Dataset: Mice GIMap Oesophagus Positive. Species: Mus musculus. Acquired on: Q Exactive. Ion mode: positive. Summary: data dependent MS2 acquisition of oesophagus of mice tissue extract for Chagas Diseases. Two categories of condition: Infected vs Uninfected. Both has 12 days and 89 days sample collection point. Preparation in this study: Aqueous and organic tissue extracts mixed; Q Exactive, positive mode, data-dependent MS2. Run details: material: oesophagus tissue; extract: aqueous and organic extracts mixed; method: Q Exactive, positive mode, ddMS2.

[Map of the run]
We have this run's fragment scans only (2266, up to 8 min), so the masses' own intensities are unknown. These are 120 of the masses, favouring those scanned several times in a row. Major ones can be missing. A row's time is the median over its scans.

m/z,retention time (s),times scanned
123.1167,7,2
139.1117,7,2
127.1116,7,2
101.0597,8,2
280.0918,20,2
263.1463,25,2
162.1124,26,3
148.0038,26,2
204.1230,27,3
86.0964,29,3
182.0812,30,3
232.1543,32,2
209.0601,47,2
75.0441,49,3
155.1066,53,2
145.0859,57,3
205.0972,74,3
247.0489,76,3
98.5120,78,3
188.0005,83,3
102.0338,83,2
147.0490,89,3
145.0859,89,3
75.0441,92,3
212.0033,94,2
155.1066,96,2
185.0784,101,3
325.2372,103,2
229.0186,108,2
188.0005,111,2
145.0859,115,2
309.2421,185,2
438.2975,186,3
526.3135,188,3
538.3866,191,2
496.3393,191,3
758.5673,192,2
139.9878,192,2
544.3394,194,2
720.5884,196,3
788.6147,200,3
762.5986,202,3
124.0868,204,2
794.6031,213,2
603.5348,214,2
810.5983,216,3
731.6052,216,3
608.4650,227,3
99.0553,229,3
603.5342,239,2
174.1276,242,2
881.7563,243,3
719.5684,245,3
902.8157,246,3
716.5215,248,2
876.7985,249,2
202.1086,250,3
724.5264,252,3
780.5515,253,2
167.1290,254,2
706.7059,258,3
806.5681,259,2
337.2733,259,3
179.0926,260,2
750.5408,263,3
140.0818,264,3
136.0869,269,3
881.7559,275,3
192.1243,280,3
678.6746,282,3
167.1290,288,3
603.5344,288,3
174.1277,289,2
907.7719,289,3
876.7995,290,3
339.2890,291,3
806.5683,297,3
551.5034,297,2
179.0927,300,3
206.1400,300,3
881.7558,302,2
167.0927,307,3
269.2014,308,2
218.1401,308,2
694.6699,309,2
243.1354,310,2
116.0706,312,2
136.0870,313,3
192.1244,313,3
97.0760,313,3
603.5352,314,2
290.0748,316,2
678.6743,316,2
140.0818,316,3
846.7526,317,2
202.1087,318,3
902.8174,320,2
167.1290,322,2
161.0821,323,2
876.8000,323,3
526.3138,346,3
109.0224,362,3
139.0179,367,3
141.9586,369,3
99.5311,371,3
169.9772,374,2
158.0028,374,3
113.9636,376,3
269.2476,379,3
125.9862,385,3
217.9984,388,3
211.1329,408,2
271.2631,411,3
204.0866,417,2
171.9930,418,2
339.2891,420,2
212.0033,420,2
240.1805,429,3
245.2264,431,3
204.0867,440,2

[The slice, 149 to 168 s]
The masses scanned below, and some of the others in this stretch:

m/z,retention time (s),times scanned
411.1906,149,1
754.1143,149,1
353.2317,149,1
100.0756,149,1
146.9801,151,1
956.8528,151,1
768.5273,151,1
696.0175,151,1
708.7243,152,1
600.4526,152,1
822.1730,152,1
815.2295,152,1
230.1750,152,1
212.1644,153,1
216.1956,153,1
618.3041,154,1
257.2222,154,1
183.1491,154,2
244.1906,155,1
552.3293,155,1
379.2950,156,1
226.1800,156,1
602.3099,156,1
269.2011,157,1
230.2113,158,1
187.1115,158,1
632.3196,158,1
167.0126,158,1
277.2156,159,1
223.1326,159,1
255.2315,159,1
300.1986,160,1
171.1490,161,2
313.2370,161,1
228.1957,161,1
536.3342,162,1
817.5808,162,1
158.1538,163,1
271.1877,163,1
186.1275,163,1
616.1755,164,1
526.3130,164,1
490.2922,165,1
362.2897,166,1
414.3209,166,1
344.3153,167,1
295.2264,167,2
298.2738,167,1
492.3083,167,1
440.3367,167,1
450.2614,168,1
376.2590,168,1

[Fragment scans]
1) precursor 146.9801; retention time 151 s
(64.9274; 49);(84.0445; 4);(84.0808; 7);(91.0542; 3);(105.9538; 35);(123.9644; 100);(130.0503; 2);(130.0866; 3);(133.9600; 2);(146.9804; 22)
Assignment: Likely inorganic or metal-containing ion. Confidence 0.80.

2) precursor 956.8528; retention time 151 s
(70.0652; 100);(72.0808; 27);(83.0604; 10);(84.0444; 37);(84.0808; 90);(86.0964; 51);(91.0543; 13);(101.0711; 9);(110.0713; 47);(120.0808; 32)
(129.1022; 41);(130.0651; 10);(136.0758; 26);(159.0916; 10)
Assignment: Low-mass fragments fit 159.0916 C10H11N2+, 136.0758 C8H10NO+, 130.0651 C9H8N+, 129.1022 C6H13N2O+, 120.0808 C8H10N+, 110.0713 C5H8N3+, 101.0711 C4H9N2O+, 91.0543 C7H7+, 86.0964 C5H12N+, 84.0808 C5H10N+, 84.0444 C4H6NO+, 83.0604 C4H7N2+, 72.0808 C4H10N+, 70.0652 C4H8N+.

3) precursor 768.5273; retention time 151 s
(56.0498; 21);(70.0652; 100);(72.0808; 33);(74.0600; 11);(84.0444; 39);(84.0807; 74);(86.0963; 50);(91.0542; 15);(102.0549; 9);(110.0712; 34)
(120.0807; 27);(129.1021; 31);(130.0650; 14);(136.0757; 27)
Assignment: Low-mass fragments fit 136.0757 C8H10NO+, 130.0650 C9H8N+, 129.1021 C6H13N2O+, 120.0807 C8H10N+, 110.0712 C5H8N3+, 102.0549 C4H8NO2+, 91.0542 C7H7+, 86.0963 C5H12N+, 84.0807 C5H10N+, 84.0444 C4H6NO+, 74.0600 C3H8NO+, 72.0808 C4H10N+, 70.0652 C4H8N+, 56.0498 C3H6N+.

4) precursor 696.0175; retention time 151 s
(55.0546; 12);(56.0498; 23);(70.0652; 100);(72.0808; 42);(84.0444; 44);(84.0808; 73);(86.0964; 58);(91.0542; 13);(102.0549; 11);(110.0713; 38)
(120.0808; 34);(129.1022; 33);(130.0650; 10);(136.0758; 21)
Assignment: Low-mass fragments fit 136.0758 C8H10NO+, 130.0650 C9H8N+, 129.1022 C6H13N2O+, 120.0808 C8H10N+, 110.0713 C5H8N3+, 102.0549 C4H8NO2+, 91.0542 C7H7+, 86.0964 C5H12N+, 84.0808 C5H10N+, 84.0444 C4H6NO+, 72.0808 C4H10N+, 70.0652 C4H8N+, 56.0498 C3H6N+, 55.0546 C4H7+.

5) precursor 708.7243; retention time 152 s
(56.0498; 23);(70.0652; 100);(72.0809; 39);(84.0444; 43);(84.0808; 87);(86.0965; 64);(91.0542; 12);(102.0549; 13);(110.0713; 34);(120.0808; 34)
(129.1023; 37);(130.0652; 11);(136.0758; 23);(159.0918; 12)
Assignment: Low-mass fragments fit 159.0918 C10H11N2+, 136.0758 C8H10NO+, 130.0652 C9H8N+, 129.1023 C6H13N2O+, 120.0808 C8H10N+, 110.0713 C5H8N3+, 102.0549 C4H8NO2+, 91.0542 C7H7+, 86.0965 C5H12N+, 84.0808 C5H10N+, 84.0444 C4H6NO+, 72.0809 C4H10N+, 70.0652 C4H8N+, 56.0498 C3H6N+. Formula candidates: C46H94NO3+, score 0.36.

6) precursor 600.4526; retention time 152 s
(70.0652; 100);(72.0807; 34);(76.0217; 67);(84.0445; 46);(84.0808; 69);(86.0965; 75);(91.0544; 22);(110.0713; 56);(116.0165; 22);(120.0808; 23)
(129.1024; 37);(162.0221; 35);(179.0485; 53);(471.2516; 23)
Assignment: Low-mass fragments fit 129.1024 C6H13N2O+, 120.0808 C8H10N+, 110.0713 C5H8N3+, 91.0544 C7H7+, 86.0965 C5H12N+, 84.0808 C5H10N+, 84.0445 C4H6NO+, 72.0807 C4H10N+, 70.0652 C4H8N+.

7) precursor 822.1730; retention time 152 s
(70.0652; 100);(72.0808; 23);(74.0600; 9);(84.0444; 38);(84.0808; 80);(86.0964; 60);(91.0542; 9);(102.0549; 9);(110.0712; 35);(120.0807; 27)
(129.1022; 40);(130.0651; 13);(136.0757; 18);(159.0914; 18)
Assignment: Low-mass fragments fit 159.0914 C10H11N2+, 136.0757 C8H10NO+, 130.0651 C9H8N+, 129.1022 C6H13N2O+, 120.0807 C8H10N+, 110.0712 C5H8N3+, 102.0549 C4H8NO2+, 91.0542 C7H7+, 86.0964 C5H12N+, 84.0808 C5H10N+, 84.0444 C4H6NO+, 74.0600 C3H8NO+, 72.0808 C4H10N+, 70.0652 C4H8N+.

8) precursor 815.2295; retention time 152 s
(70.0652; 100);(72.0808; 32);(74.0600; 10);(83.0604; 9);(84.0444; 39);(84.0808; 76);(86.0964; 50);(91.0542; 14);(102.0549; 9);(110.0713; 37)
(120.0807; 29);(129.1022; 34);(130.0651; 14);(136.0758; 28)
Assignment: Low-mass fragments fit 136.0758 C8H10NO+, 130.0651 C9H8N+, 129.1022 C6H13N2O+, 120.0807 C8H10N+, 110.0713 C5H8N3+, 102.0549 C4H8NO2+, 91.0542 C7H7+, 86.0964 C5H12N+, 84.0808 C5H10N+, 84.0444 C4H6NO+, 83.0604 C4H7N2+, 74.0600 C3H8NO+, 72.0808 C4H10N+, 70.0652 C4H8N+.

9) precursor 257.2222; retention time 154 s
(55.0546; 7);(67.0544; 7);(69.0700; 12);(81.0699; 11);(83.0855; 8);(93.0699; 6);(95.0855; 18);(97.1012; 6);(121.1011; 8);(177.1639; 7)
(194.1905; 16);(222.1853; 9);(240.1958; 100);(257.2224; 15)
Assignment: Ion C14H29N2O2+, likely [M+H]+ of C14H28N2O2; structure open. Confidence 0.78. Class: Fatty Acyls.
Fragment ions: 257.2224 C14H29N2O2+ (precursor); 240.1958 C14H26NO2+ loss of NH3; 222.1853 C14H24NO+ loss of H2O + NH3; 194.1905 C13H24N+ loss of CH5NO2; 177.1639 C13H21+; 121.1011 C9H13+; 97.1012 C7H13+ loss of C7H16N2O2; 95.0855 C7H11+ loss of C7H18N2O2; 93.0699 C7H9+; 83.0855 C6H11+ loss of C8H18N2O2; 81.0699 C6H9+ loss of C8H20N2O2; 69.0700 C5H9+ loss of C9H20N2O2; 67.0544 C5H7+ loss of C9H22N2O2; 55.0546 C4H7+
Chance of each structure: 44% tetradecanediamide, NC(=O)CCCCCCCCCCCCC(N)=O as [M+H]+; 7% 13-cyanotridecanoic acid, N#CCCCCCCCCCCCCC(=O)O as [M+NH4]+; 49% none of these

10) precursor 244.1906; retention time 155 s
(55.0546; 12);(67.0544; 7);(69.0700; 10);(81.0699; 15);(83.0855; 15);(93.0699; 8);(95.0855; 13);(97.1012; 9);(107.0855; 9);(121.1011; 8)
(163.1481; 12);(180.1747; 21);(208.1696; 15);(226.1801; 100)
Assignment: Ion C13H26NO3+, likely [M+H]+ of C13H25NO3; structure open. Confidence 0.99. Class: Fatty Acyls.
Fragment ions: 226.1801 C13H24NO2+ loss of H2O; 208.1696 C13H22NO+ loss of 2 H2O; 180.1747 C12H22N+ loss of CH2O2 + H2O; 163.1481 C12H19+; 121.1011 C9H13+; 107.0855 C8H11+; 97.1012 C7H13+ loss of C6H13NO3; 95.0855 C7H11+ loss of C6H15NO3; 93.0699 C7H9+; 83.0855 C6H11+ loss of C7H15NO3; 81.0699 C6H9+ loss of C7H17NO3; 69.0700 C5H9+ loss of C8H17NO3; 67.0544 C5H7+ loss of C8H19NO3; 55.0546 C4H7+ loss of C9H19NO3
Chance of each structure for C13H25NO3 [M+H]+: 21% 13-amino-13-oxotridecanoic acid, NC(=O)CCCCCCCCCCCC(=O)O (in silico); 79% none of these

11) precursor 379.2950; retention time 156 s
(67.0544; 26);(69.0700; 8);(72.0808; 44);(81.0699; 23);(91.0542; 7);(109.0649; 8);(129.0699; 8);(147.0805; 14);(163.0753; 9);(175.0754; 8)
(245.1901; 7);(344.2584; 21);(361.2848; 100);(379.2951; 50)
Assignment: Ion C22H39N2O3+, likely [M+H]+ of C22H38N2O3; structure open. Confidence 0.74.
Fragment ions: 379.2951 C22H39N2O3+ (precursor); 361.2848 C22H37N2O2+ loss of H2O; 344.2584 C22H34NO2+ loss of H2O + NH3; 245.1901 C17H25O+ loss of C5H14N2O2; 175.0754 C11H11O2+; 163.0753 C10H11O2+; 147.0805 C10H11O+; 129.0699 C10H9+; 109.0649 C7H9O+; 91.0542 C7H7+; 81.0699 C6H9+; 72.0808 C4H10N+; 69.0700 C5H9+; 67.0544 C5H7+

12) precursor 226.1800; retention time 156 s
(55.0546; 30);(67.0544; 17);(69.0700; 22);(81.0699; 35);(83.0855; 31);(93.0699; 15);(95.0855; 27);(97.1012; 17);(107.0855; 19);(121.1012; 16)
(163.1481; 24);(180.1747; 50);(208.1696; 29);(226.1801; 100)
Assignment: Comes out with scan 10, and together they fit one molecule, C13H25NO3, as [M+H]+ there and [M+H-H2O]+ here. The ion is then C13H24NO2+.
Fragment ions: 226.1801 C13H24NO2+ (precursor); 180.1747 C12H22N+ loss of CH2O2; 163.1481 C12H19+ loss of CH5NO2; 121.1012 C9H13+ loss of C4H11NO2; 107.0855 C8H11+ loss of C5H13NO2; 97.1012 C7H13+ loss of C6H11NO2; 95.0855 C7H11+ loss of C6H13NO2; 93.0699 C7H9+ loss of C6H15NO2; 83.0855 C6H11+ loss of C7H13NO2; 81.0699 C6H9+ loss of C7H15NO2; 69.0700 C5H9+ loss of C8H15NO2; 67.0544 C5H7+ loss of C8H17NO2; 55.0546 C4H7+ loss of C9H17NO2

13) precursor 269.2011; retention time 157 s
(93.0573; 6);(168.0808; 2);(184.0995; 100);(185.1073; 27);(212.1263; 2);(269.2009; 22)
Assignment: [M+H]+ of 6PPD (C18H24N2); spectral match. CC(C)CC(C)Nc1ccc(Nc2ccccc2)cc1.
Fragment ions: 269.2009 C18H25N2+ (precursor); 185.1073 C12H13N2+ loss of C6H12; 184.0995 C12H12N2+•; 168.0808 C12H10N+ loss of C6H15N

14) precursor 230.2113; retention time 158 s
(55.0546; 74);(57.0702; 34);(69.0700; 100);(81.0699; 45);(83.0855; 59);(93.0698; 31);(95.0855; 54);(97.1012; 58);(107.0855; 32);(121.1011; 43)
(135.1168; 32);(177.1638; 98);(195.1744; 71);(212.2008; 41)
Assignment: Ion C13H28NO2+, likely [M+H]+ of C13H27NO2; structure open. Confidence 0.82. Class: Fatty Acyls.
Fragment ions: 212.2008 C13H26NO+ loss of H2O; 195.1744 C13H23O+ loss of H2O + NH3; 177.1638 C13H21+ loss of 2 H2O + NH3; 135.1168 C10H15+; 121.1011 C9H13+; 107.0855 C8H11+; 97.1012 C7H13+ loss of C6H15NO2; 95.0855 C7H11+; 93.0698 C7H9+; 83.0855 C6H11+ loss of C7H17NO2; 81.0699 C6H9+; 69.0700 C5H9+ loss of C8H19NO2; 57.0702 C4H9+ loss of C9H19NO2; 55.0546 C4H7+ loss of C9H21NO2
Chance of each structure for C13H27NO2 [M+H]+: 7% NC(=O)CCCCCCCCCCCCO (in silico); 5% 13-amino-tridecanoic acid, NCCCCCCCCCCCCC(=O)O; 5% 12-aminotridecanoic acid, CC(N)CCCCCCCCCCC(=O)O; 83% none of these

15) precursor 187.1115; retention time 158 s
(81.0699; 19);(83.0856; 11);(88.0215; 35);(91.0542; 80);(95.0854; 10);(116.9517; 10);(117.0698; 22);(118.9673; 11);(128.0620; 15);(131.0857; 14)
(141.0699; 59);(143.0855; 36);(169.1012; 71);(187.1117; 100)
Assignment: Ion formula C13H15O+; adduct and structure open. Confidence 0.95.
Fragment ions: 187.1117 C13H15O+ (precursor); 169.1012 C13H13+ loss of H2O; 143.0855 C11H11+ loss of C2H4O; 141.0699 C11H9+ loss of C2H6O; 131.0857 C10H11+ loss of C3H4O; 128.0620 C10H8+•; 117.0698 C9H9+ loss of C4H6O; 95.0854 C7H11+ loss of C6H4O; 91.0542 C7H7+ loss of C6H8O; 83.0856 C6H11+ loss of C7H4O; 81.0699 C6H9+ loss of C7H6O

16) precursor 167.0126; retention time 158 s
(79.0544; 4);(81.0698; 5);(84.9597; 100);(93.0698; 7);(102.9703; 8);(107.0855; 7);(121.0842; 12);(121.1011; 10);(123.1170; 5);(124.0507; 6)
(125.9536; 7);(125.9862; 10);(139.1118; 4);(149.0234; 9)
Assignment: Likely inorganic or metal-containing ion. Confidence 0.80.

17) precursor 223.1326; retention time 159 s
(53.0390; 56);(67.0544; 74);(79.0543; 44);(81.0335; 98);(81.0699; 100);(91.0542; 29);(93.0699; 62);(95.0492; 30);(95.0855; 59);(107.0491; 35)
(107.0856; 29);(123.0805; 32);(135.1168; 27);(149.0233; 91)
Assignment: Ion formula C13H19O3+; adduct and structure open. Confidence 1.00.
Fragment ions: 135.1168 C10H15+ loss of C3H4O3; 123.0805 C8H11O+ loss of C5H8O2; 107.0856 C8H11+ loss of C5H8O3; 107.0491 C7H7O+ loss of C6H12O2; 95.0855 C7H11+ loss of C6H8O3; 95.0492 C6H7O+ loss of C7H12O2; 93.0699 C7H9+ loss of C6H10O3; 91.0542 C7H7+ loss of C6H12O3; 81.0699 C6H9+ loss of C7H10O3; 81.0335 C5H5O+ loss of C8H14O2; 79.0543 C6H7+ loss of C7H12O3; 67.0544 C5H7+ loss of C8H12O3; 53.0390 C4H5+ loss of C9H14O3

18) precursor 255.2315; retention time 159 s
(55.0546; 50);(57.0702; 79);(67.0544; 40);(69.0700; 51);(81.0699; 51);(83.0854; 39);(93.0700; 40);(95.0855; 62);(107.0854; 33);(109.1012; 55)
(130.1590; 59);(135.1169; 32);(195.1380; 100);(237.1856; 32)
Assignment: Ion formula C16H31O2+; adduct and structure open. Confidence 1.00. Class: Fatty Acyls.
Fragment ions: 135.1169 C10H15+; 109.1012 C8H13+ loss of C8H18O2; 107.0854 C8H11+; 95.0855 C7H11+ loss of C9H20O2; 93.0700 C7H9+; 83.0854 C6H11+ loss of C10H20O2; 81.0699 C6H9+ loss of C10H22O2; 69.0700 C5H9+ loss of C11H22O2; 67.0544 C5H7+ loss of C11H24O2; 57.0702 C4H9+ loss of C12H22O2; 55.0546 C4H7+

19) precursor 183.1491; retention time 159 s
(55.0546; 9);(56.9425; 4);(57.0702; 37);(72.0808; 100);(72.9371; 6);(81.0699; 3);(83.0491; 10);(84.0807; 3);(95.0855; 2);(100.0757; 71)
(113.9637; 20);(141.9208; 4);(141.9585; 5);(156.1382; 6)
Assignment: Ion formula C10H19N2O+; adduct and structure open. Confidence 1.00.
Fragment ions: 156.1382 C9H18NO+ loss of HCN; 100.0757 C5H10NO+ loss of C5H9N; 83.0491 C5H7O+ loss of C5H12N2; 72.0808 C4H10N+ loss of C6H9NO; 57.0702 C4H9+ loss of C6H10N2O; 55.0546 C4H7+ loss of C6H12N2O

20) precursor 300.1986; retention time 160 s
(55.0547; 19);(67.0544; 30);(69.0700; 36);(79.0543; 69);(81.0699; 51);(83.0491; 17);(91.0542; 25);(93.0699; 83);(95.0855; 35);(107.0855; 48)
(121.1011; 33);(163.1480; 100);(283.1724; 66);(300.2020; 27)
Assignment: Ion formula C16H30NO2S+; adduct and structure open. Confidence 0.93.
Fragment ions: 300.2020 C16H30NO2S+ (precursor); 283.1724 C16H27O2S+ loss of NH3; 163.1480 C12H19+ loss of C4H11NO2S; 121.1011 C9H13+ loss of C7H17NO2S; 107.0855 C8H11+ loss of C8H19NO2S; 95.0855 C7H11+; 93.0699 C7H9+; 91.0542 C7H7+; 83.0491 C5H7O+; 81.0699 C6H9+; 79.0543 C6H7+; 69.0700 C5H9+; 67.0544 C5H7+; 55.0547 C4H7+

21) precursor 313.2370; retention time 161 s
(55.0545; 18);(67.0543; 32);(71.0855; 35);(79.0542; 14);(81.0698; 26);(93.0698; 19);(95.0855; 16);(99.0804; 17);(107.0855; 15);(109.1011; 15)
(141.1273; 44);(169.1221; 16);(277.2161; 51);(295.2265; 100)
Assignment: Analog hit: FA 18:3;O | [M+H]+ | delta +18.0106 | +H2O. 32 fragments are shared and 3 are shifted. Ion formula C18H33O4+. The link is tentative.
Fragment ions: 295.2265 C18H31O3+ loss of H2O; 277.2161 C18H29O2+ loss of 2 H2O; 169.1221 C10H17O2+ loss of C8H16O2; 141.1273 C9H17O+ loss of C9H16O3; 109.1011 C8H13+; 107.0855 C8H11+; 99.0804 C6H11O+; 95.0855 C7H11+; 93.0698 C7H9+; 81.0698 C6H9+; 79.0542 C6H7+; 71.0855 C5H11+; 67.0543 C5H7+; 55.0545 C4H7+

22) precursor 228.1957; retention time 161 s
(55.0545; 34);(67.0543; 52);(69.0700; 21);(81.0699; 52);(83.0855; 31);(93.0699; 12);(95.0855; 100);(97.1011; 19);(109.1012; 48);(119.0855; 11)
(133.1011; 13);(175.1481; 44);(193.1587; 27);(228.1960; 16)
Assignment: Ion formula C13H26NO2+; adduct and structure open. Confidence 1.00.
Fragment ions: 228.1960 C13H26NO2+ (precursor); 193.1587 C13H21O+ loss of H2O + NH3; 175.1481 C13H19+ loss of 2 H2O + NH3; 133.1011 C10H13+; 119.0855 C9H11+; 109.1012 C8H13+ loss of C5H13NO2; 97.1011 C7H13+ loss of C6H13NO2; 95.0855 C7H11+ loss of C6H15NO2; 93.0699 C7H9+; 83.0855 C6H11+ loss of C7H15NO2; 81.0699 C6H9+ loss of C7H17NO2; 69.0700 C5H9+ loss of C8H17NO2; 67.0543 C5H7+ loss of C8H19NO2; 55.0545 C4H7+ loss of C9H19NO2

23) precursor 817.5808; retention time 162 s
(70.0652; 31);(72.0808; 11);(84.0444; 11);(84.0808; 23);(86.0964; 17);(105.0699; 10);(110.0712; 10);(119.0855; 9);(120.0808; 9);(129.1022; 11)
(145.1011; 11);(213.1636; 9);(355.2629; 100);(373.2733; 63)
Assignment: Low-mass fragments fit 145.1011 C11H13+, 129.1022 C6H13N2O+, 120.0808 C8H10N+, 119.0855 C9H11+, 110.0712 C5H8N3+, 105.0699 C8H9+, 86.0964 C5H12N+, 84.0808 C5H10N+, 84.0444 C4H6NO+, 72.0808 C4H10N+, 70.0652 C4H8N+.

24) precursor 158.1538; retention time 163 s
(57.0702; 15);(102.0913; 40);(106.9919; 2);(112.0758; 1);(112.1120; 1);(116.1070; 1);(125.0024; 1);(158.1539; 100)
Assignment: Ion C9H20NO+, likely [M+H]+ of C9H19NO; structure open. Confidence 0.96.
Fragment ions: 158.1539 C9H20NO+ (precursor); 102.0913 C5H12NO+ loss of C4H8; 57.0702 C4H9+ loss of C5H11NO

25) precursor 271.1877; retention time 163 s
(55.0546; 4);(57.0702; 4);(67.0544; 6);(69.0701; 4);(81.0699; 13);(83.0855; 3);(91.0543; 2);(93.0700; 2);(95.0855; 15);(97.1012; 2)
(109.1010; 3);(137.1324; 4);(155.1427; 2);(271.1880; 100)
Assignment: Ion C13H28NaO4+, likely [M+Na]+ of C13H28O4; structure open. Confidence 0.87. Class: Organooxygen compounds. This ion alone may not settle the call.
Fragment ions: 271.1880 C13H28NaO4+ (precursor); 155.1427 C10H19O+; 137.1324 C10H17+; 109.1010 C8H13+; 97.1012 C7H13+; 95.0855 C7H11+; 93.0700 C7H9+; 91.0543 C7H7+; 83.0855 C6H11+; 81.0699 C6H9+; 69.0701 C5H9+; 67.0544 C5H7+; 57.0702 C4H9+; 55.0546 C4H7+

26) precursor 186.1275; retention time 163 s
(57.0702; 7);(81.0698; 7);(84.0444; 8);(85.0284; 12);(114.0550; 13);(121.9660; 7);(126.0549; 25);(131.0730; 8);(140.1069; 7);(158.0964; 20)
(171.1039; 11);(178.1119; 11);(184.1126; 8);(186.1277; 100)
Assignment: Tentative composition C13H16N+.

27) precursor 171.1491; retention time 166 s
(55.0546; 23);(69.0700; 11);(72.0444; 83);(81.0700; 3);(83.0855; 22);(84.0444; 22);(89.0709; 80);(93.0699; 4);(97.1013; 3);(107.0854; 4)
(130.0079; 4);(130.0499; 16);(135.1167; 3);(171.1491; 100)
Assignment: Ion C9H19N2O+, likely [M+H]+ of C9H18N2O; structure open. Confidence 0.90.
Fragment ions: 171.1491 C9H19N2O+ (precursor); 107.0854 C8H11+; 93.0699 C7H9+; 89.0709 C3H9N2O+ loss of C6H10; 84.0444 C4H6NO+ loss of C5H13N; 83.0855 C6H11+ loss of C3H8N2O; 81.0700 C6H9+ loss of C3H10N2O; 72.0444 C3H6NO+ loss of C6H13N; 69.0700 C5H9+ loss of C4H10N2O; 55.0546 C4H7+ loss of C5H12N2O
Chance of each structure for C9H18N2O [M+H]+: 32% 3-Cyclohexyl-1,1-dimethylurea, CN(C)C(=O)NC1CCCCC1; 68% none of these

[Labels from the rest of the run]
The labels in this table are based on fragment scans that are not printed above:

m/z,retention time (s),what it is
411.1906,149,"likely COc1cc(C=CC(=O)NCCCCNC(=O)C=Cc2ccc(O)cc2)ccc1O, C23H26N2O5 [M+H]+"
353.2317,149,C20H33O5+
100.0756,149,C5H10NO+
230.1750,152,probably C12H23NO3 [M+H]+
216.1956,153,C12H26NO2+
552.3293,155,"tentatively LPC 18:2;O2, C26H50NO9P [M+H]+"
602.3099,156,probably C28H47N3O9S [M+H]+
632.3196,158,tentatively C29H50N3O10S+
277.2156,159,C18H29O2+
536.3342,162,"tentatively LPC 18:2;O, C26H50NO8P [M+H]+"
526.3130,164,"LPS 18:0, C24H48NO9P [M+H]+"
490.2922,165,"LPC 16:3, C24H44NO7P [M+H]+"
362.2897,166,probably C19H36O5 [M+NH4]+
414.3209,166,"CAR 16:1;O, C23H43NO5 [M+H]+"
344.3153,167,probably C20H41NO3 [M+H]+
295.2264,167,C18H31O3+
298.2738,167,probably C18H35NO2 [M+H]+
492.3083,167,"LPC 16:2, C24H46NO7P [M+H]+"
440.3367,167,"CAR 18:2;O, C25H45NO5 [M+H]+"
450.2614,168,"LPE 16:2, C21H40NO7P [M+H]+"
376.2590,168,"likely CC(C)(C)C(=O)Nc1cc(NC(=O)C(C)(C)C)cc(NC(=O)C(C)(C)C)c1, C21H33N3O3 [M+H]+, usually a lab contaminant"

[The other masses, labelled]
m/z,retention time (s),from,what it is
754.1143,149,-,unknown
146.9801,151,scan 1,probably an inorganic or metal-containing ion
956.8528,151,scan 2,unknown
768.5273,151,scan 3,unknown
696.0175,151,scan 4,unknown
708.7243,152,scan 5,unknown
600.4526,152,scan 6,unknown
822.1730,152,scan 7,unknown
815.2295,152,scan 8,unknown
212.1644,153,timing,probably [M+H-H2O]+ of the molecule that gives 230.1750 (C12H23NO3)
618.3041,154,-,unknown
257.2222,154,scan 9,probably C14H28N2O2 [M+H]+
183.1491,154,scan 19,C10H19N2O+
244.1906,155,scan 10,probably C13H25NO3 [M+H]+
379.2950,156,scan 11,probably C22H38N2O3 [M+H]+
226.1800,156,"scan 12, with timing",probably [M+H-H2O]+ of the molecule that gives 244.1906 (C13H25NO3)
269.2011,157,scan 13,"putatively 6PPD, C18H24N2 [M+H]+, usually a lab contaminant"
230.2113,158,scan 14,probably C13H27NO2 [M+H]+
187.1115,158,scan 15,C13H15O+
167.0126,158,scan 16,probably an inorganic or metal-containing ion
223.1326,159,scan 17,C13H19O3+
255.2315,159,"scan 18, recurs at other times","C16H31O2+ (perhaps background, or a peak's tail)"
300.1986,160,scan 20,C16H30NO2S+
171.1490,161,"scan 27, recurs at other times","probably C9H18N2O [M+H]+ (perhaps background, or a peak's tail)"
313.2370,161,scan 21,C18H33O4+
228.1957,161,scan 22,C13H26NO2+
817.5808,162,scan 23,unknown
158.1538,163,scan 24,probably C9H19NO [M+H]+
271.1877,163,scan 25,probably C13H28O4 [M+Na]+
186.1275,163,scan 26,tentatively C13H16N+
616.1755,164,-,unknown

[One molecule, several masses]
- At 152 s, 2 masses probably come from one molecule, C12H23NO3: 230.1750 [M+H]+ and 212.1644 [M+H-H2O]+.
- At 155 s, 2 masses probably come from one molecule, C13H25NO3: 244.1906 [M+H]+ and 226.1800 [M+H-H2O]+.